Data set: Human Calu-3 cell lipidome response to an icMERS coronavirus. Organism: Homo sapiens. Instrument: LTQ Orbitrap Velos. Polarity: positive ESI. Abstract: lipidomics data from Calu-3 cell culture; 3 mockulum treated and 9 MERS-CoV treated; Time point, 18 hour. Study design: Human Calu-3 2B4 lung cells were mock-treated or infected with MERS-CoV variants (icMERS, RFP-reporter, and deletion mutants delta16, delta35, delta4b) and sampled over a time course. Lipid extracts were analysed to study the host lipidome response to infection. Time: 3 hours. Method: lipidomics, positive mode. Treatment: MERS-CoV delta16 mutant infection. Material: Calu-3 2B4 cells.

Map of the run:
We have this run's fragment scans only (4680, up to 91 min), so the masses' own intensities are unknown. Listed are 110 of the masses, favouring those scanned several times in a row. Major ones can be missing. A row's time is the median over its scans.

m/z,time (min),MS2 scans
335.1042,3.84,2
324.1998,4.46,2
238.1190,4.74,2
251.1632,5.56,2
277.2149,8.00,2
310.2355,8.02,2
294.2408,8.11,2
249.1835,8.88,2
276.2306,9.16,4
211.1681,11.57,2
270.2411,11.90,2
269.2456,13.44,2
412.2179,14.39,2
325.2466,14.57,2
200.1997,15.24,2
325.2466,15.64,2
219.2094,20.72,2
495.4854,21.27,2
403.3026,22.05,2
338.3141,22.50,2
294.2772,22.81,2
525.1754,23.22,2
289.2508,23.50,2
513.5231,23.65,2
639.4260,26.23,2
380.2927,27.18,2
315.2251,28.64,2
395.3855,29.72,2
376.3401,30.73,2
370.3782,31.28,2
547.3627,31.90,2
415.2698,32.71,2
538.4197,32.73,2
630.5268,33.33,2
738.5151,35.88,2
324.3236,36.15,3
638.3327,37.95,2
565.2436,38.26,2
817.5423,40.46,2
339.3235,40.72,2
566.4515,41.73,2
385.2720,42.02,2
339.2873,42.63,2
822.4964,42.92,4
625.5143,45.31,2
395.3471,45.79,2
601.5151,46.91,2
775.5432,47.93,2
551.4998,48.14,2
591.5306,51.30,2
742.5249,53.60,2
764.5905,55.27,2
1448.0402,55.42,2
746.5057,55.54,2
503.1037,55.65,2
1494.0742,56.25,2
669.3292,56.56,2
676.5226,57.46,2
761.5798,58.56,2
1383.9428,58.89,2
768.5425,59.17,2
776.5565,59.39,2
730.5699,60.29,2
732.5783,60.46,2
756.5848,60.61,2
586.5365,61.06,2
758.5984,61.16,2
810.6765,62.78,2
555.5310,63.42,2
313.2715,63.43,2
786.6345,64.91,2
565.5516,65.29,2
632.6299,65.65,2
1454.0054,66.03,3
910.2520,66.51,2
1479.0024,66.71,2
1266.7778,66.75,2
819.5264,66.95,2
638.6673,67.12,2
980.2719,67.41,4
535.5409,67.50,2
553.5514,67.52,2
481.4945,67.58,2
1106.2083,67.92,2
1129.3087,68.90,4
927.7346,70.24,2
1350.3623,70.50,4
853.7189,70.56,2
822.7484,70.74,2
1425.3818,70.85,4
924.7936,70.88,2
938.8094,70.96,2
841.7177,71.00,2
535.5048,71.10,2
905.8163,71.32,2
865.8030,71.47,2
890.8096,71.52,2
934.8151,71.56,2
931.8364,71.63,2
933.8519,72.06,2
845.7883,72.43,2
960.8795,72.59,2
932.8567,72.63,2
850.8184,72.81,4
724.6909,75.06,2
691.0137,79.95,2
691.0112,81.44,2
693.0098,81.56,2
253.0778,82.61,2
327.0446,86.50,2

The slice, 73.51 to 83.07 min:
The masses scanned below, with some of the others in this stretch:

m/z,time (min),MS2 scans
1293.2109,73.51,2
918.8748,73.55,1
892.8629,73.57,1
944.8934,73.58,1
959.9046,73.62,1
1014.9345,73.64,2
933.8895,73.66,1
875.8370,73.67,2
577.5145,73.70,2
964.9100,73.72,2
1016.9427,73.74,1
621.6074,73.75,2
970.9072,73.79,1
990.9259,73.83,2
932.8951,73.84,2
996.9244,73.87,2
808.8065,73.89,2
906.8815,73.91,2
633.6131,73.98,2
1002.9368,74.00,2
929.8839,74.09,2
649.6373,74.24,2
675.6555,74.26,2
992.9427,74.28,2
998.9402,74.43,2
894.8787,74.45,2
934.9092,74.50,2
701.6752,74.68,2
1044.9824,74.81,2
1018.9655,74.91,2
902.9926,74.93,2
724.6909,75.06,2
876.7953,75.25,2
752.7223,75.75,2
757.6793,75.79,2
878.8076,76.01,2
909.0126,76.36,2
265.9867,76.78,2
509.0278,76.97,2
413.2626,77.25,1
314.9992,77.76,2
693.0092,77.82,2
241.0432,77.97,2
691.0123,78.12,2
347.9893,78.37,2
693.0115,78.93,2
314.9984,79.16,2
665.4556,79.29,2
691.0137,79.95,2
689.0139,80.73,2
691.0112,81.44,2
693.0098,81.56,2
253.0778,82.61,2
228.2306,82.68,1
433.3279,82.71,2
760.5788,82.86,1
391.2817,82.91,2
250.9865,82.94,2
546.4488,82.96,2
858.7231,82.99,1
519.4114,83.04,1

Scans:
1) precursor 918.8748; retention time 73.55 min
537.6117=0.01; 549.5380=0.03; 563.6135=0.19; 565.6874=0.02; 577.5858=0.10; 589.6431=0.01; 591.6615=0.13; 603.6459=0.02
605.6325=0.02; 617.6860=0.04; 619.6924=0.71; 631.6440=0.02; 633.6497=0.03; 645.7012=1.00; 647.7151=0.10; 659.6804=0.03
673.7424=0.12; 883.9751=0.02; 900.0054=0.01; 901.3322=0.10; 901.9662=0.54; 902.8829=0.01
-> Tentative composition C59H116NO5+. A better scan would help confirm this.

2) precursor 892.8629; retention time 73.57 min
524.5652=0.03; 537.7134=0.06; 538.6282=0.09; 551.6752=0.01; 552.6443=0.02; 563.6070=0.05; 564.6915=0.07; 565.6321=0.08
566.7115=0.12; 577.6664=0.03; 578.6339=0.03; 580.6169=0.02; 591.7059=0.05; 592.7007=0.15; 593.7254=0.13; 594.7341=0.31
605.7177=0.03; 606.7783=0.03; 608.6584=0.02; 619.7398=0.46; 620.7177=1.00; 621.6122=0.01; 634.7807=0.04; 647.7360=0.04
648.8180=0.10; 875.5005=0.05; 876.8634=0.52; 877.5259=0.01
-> Tentative composition C57H114NO5+. A better scan would help confirm this.

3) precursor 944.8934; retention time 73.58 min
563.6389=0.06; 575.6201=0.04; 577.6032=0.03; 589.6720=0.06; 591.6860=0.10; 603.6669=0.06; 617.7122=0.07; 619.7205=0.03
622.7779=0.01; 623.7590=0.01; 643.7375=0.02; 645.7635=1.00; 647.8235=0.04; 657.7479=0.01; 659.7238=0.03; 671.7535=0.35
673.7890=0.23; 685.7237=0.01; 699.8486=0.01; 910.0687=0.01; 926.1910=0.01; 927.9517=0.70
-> Tentative composition C61H118NO5+. A better scan would help confirm this.

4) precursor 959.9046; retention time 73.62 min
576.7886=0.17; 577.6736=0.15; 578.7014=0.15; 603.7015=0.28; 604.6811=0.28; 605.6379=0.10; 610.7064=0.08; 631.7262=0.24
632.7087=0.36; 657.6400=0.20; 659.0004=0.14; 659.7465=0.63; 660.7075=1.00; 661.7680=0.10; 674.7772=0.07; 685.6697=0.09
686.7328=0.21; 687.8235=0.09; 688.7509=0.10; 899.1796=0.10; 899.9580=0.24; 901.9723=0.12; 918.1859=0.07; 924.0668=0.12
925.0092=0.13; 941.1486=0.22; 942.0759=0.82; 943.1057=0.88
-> Tentative composition C61H119N2O5+. Another ion of the same compound would help confirm this.

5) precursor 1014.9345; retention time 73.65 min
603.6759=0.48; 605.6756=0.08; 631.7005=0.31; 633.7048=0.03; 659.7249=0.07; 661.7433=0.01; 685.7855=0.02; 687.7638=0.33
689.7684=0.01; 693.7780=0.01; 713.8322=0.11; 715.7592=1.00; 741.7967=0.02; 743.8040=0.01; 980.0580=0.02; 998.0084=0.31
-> Composition C65H124NO6+; not identified further. A better scan would help confirm this.

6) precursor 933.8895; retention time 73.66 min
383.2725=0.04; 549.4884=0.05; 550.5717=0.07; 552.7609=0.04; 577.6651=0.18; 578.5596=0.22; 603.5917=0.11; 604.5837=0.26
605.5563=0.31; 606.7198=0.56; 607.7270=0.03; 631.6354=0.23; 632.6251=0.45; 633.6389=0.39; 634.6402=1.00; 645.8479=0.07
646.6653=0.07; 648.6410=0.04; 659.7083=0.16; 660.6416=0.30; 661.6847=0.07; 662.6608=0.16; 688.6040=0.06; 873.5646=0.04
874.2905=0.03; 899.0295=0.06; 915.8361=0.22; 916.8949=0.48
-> Tentative composition C59H117N2O5+. A better scan would help confirm this.

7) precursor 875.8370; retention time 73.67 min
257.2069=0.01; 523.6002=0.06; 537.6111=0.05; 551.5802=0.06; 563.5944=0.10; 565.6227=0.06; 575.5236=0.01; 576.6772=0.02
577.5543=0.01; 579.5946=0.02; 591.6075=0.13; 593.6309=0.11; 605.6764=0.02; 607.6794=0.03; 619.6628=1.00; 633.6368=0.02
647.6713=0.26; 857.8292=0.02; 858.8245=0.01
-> Tentative composition C57H111O5+. A better scan would help confirm this.

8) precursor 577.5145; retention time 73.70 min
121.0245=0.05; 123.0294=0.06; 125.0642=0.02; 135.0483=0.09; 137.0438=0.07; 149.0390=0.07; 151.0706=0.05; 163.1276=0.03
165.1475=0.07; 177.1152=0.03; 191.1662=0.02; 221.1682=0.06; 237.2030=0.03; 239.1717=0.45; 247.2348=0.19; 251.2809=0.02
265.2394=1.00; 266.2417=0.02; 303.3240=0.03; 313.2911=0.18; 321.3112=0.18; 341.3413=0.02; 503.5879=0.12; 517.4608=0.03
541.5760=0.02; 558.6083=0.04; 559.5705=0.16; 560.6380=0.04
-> Composition C37H69O4+; not identified further. A better scan would help confirm this.

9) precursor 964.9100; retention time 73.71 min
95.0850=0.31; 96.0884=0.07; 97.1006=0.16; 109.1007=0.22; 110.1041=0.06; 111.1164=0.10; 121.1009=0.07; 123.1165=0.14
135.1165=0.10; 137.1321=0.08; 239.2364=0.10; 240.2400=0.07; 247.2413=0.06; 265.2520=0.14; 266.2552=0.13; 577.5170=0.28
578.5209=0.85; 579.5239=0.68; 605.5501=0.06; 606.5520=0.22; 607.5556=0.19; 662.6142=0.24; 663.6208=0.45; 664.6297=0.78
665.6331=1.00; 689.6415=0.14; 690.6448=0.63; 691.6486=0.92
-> Small ions: 137.1321 C10H17+, 135.1165 C10H15+, 123.1165 C9H15+, 121.1009 C9H13+, 111.1164 C8H15+, 109.1007 C8H13+, 97.1006 C7H13+, 95.0850 C7H11+. Formula: undetermined. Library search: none.

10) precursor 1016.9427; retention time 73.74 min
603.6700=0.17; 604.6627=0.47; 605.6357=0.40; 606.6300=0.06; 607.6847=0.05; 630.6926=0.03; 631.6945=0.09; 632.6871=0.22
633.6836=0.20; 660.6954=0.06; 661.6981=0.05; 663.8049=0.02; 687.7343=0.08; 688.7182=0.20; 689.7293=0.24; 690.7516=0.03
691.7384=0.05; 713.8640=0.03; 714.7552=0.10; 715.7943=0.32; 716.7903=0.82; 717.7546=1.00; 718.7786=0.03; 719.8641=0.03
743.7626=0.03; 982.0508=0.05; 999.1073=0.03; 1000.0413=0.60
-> Tentative composition C65H124NO6+. The selected precursor is its M+2 isotope peak.

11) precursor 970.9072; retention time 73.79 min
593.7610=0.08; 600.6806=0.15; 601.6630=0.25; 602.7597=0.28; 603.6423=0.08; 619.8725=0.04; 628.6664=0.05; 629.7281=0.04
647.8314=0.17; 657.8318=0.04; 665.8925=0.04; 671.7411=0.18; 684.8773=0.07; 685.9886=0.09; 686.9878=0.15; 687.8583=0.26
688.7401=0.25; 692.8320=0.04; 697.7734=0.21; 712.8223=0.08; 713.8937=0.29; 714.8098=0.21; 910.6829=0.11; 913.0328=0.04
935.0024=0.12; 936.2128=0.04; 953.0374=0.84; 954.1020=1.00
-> Tentative composition C63H120NO5+. A better scan would help confirm this.

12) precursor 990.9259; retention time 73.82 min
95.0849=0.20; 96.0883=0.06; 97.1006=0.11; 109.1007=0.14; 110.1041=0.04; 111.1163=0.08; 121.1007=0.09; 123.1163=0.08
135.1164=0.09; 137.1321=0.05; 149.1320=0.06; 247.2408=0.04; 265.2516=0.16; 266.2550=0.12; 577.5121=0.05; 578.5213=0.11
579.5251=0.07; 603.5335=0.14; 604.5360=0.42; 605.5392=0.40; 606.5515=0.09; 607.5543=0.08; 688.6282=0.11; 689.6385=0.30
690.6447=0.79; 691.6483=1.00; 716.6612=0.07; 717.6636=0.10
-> Small ions: 149.1320 C11H17+, 135.1164 C10H15+, 123.1163 C9H15+, 121.1007 C9H13+, 111.1163 C8H15+, 109.1007 C8H13+, 97.1006 C7H13+, 95.0849 C7H11+. Formula: undetermined. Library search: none.

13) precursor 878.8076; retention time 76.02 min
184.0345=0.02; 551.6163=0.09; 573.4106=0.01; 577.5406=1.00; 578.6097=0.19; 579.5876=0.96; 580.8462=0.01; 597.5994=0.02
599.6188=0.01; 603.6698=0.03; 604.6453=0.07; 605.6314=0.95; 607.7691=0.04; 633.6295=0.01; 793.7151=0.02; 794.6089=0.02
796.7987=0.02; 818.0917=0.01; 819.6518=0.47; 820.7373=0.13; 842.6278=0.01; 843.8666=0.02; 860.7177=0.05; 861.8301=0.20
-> Composition C55H108NO6+; not identified further. A better scan would help confirm this.

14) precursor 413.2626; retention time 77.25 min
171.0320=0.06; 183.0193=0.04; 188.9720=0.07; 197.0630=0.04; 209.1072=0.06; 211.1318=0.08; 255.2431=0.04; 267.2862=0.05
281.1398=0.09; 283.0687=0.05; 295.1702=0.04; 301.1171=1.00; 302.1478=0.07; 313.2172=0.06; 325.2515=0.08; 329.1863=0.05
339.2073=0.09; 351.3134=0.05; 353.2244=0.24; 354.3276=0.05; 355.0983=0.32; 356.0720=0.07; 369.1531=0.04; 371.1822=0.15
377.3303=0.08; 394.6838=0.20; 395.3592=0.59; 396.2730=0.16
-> Tentative composition C24H38NaO4+. A better scan would help confirm this.

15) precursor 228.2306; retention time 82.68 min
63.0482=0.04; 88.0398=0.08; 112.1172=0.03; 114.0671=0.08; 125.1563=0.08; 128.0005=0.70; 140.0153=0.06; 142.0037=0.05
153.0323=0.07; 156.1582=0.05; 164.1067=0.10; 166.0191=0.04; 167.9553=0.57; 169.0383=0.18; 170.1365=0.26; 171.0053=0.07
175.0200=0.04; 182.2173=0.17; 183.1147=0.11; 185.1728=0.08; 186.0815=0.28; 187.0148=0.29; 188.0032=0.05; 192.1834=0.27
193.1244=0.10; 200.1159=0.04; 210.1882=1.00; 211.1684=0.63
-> Tentative composition C14H30NO+. Some main peaks are unassigned, so the spectrum may be mixed.

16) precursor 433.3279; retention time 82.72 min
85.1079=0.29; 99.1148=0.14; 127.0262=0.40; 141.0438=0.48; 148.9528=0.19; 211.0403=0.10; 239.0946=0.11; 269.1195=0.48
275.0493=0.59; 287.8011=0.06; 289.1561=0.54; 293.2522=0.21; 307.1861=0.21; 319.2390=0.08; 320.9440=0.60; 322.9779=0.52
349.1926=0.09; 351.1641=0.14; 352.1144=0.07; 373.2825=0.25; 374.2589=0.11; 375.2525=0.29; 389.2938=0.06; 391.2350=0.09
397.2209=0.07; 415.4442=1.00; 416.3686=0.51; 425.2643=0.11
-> Tentative composition C27H45O4+. A better scan would help confirm this. Some main peaks are unassigned, so the spectrum may be mixed.

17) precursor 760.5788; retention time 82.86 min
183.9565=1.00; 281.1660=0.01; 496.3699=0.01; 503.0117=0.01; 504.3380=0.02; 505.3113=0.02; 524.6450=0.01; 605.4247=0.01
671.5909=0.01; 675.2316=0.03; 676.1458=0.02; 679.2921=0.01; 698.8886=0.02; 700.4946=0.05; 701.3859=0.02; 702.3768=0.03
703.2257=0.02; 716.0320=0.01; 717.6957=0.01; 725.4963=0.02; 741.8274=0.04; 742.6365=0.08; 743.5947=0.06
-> Tentative composition C42H83NO8P+. A better scan would help confirm this.

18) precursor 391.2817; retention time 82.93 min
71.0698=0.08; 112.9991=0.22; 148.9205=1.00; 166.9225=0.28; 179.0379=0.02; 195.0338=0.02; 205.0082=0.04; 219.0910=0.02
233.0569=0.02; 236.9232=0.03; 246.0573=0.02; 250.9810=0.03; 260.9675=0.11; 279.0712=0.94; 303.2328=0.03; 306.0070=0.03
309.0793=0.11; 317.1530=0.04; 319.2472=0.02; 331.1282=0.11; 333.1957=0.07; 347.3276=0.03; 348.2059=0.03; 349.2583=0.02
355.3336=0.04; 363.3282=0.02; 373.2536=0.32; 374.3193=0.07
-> Tentative composition C24H39O4+. A better scan would help confirm this. Some main peaks are unassigned, so the spectrum may be mixed.

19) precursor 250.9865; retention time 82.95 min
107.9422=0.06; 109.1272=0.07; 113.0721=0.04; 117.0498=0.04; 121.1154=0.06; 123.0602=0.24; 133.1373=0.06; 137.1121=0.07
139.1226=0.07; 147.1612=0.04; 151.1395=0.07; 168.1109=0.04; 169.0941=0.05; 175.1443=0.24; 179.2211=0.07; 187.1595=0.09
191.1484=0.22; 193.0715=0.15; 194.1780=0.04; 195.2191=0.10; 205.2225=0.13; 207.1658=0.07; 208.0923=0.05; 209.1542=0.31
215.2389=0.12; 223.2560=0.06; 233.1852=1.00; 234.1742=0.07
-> Reads as inorganic or metal-containing ion. A better scan would help confirm this. Estimated probability 0.78.

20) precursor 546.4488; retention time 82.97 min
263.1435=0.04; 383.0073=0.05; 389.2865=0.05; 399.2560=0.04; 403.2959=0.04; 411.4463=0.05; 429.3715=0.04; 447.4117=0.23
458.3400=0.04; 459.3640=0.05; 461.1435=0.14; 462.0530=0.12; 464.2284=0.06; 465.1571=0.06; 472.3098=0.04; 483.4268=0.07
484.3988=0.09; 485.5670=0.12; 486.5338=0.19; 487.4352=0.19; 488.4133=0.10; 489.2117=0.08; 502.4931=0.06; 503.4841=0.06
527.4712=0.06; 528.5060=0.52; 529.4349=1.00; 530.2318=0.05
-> Tentative composition C34H60NO4+. A better scan would help confirm this. Some main peaks are unassigned, so the spectrum may be mixed.

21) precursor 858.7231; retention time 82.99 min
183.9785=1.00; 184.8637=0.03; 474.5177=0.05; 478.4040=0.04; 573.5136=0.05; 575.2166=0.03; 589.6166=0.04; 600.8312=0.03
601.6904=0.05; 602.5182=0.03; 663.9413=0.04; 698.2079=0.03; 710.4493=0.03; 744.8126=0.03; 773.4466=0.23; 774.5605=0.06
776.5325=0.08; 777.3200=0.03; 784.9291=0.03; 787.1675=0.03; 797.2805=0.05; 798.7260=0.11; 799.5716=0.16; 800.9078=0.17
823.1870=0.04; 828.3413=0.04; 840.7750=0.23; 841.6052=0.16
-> Tentative composition C50H101NO7P+. Another ion of the same compound would help confirm this.

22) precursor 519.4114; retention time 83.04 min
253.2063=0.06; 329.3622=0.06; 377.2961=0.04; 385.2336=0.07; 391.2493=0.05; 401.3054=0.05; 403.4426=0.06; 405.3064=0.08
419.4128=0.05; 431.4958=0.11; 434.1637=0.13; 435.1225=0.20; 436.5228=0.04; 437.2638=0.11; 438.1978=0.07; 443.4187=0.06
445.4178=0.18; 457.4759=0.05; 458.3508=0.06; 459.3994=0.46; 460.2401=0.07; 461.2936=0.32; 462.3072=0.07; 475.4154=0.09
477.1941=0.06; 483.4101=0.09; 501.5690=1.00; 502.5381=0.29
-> Tentative composition C31H55N2O4+. A better scan would help confirm this. Some main peaks are unassigned, so the spectrum may be mixed.

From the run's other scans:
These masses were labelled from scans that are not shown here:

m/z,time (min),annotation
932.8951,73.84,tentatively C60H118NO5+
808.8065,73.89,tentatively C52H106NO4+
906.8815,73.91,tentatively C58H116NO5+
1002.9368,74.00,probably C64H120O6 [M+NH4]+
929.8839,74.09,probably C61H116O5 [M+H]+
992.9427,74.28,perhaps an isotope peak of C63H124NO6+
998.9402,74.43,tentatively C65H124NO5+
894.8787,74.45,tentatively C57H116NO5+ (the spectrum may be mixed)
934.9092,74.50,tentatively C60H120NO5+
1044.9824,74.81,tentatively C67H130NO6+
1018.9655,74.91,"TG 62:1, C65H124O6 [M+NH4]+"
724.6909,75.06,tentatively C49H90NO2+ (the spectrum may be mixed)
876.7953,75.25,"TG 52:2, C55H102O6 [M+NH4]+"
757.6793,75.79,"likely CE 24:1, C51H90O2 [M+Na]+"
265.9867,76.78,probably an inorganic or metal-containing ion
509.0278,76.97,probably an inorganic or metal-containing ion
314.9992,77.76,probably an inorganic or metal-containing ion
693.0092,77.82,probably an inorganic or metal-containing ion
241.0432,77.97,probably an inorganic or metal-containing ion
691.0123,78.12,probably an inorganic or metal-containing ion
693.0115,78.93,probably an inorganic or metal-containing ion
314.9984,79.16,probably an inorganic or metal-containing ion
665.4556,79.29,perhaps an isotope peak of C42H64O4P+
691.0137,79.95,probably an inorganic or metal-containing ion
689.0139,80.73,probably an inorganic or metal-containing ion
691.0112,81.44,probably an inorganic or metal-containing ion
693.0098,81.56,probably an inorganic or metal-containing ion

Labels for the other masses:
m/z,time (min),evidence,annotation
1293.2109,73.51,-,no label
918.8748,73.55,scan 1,tentatively C59H116NO5+
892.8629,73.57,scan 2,tentatively C57H114NO5+
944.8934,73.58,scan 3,tentatively C61H118NO5+
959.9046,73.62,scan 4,tentatively C61H119N2O5+
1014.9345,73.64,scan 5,probably C65H124NO6+
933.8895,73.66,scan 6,tentatively C59H117N2O5+
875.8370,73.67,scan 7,tentatively C57H111O5+
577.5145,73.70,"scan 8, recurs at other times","probably C37H69O4+ (perhaps background, or a peak's tail)"
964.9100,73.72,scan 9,no label
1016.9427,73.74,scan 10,perhaps an isotope peak of C65H124NO6+
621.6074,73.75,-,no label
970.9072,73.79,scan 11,tentatively C63H120NO5+
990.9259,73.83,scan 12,no label
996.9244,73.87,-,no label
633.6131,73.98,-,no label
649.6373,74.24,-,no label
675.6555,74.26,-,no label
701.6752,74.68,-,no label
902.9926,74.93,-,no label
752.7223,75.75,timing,probably [M+NH4]+ of the molecule that gives 757.6793 (likely CE 24:1)
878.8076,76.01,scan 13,probably C55H108NO6+
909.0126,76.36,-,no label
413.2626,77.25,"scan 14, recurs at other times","tentatively C24H38NaO4+ (perhaps background, or a peak's tail)"
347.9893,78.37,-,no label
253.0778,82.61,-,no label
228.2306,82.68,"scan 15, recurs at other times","tentatively C14H30NO+ (the spectrum may be mixed) (perhaps background, or a peak's tail)"
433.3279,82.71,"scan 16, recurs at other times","tentatively C27H45O4+ (the spectrum may be mixed) (perhaps background, or a peak's tail)"
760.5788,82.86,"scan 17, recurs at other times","tentatively C42H83NO8P+ (perhaps background, or a peak's tail)"
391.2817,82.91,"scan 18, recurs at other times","tentatively C24H39O4+ (the spectrum may be mixed) (perhaps background, or a peak's tail)"
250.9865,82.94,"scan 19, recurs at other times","probably an inorganic or metal-containing ion (perhaps background, or a peak's tail)"
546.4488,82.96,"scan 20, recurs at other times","tentatively C34H60NO4+ (the spectrum may be mixed) (perhaps background, or a peak's tail)"
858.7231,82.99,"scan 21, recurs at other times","tentatively C50H101NO7P+ (perhaps background, or a peak's tail)"
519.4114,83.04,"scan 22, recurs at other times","tentatively C31H55N2O4+ (the spectrum may be mixed) (perhaps background, or a peak's tail)"

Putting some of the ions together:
- At 75.79 min, 2 masses probably come from one molecule, likely CE 24:1 (C51H90O2): 757.6793 [M+Na]+ and 752.7223 [M+NH4]+.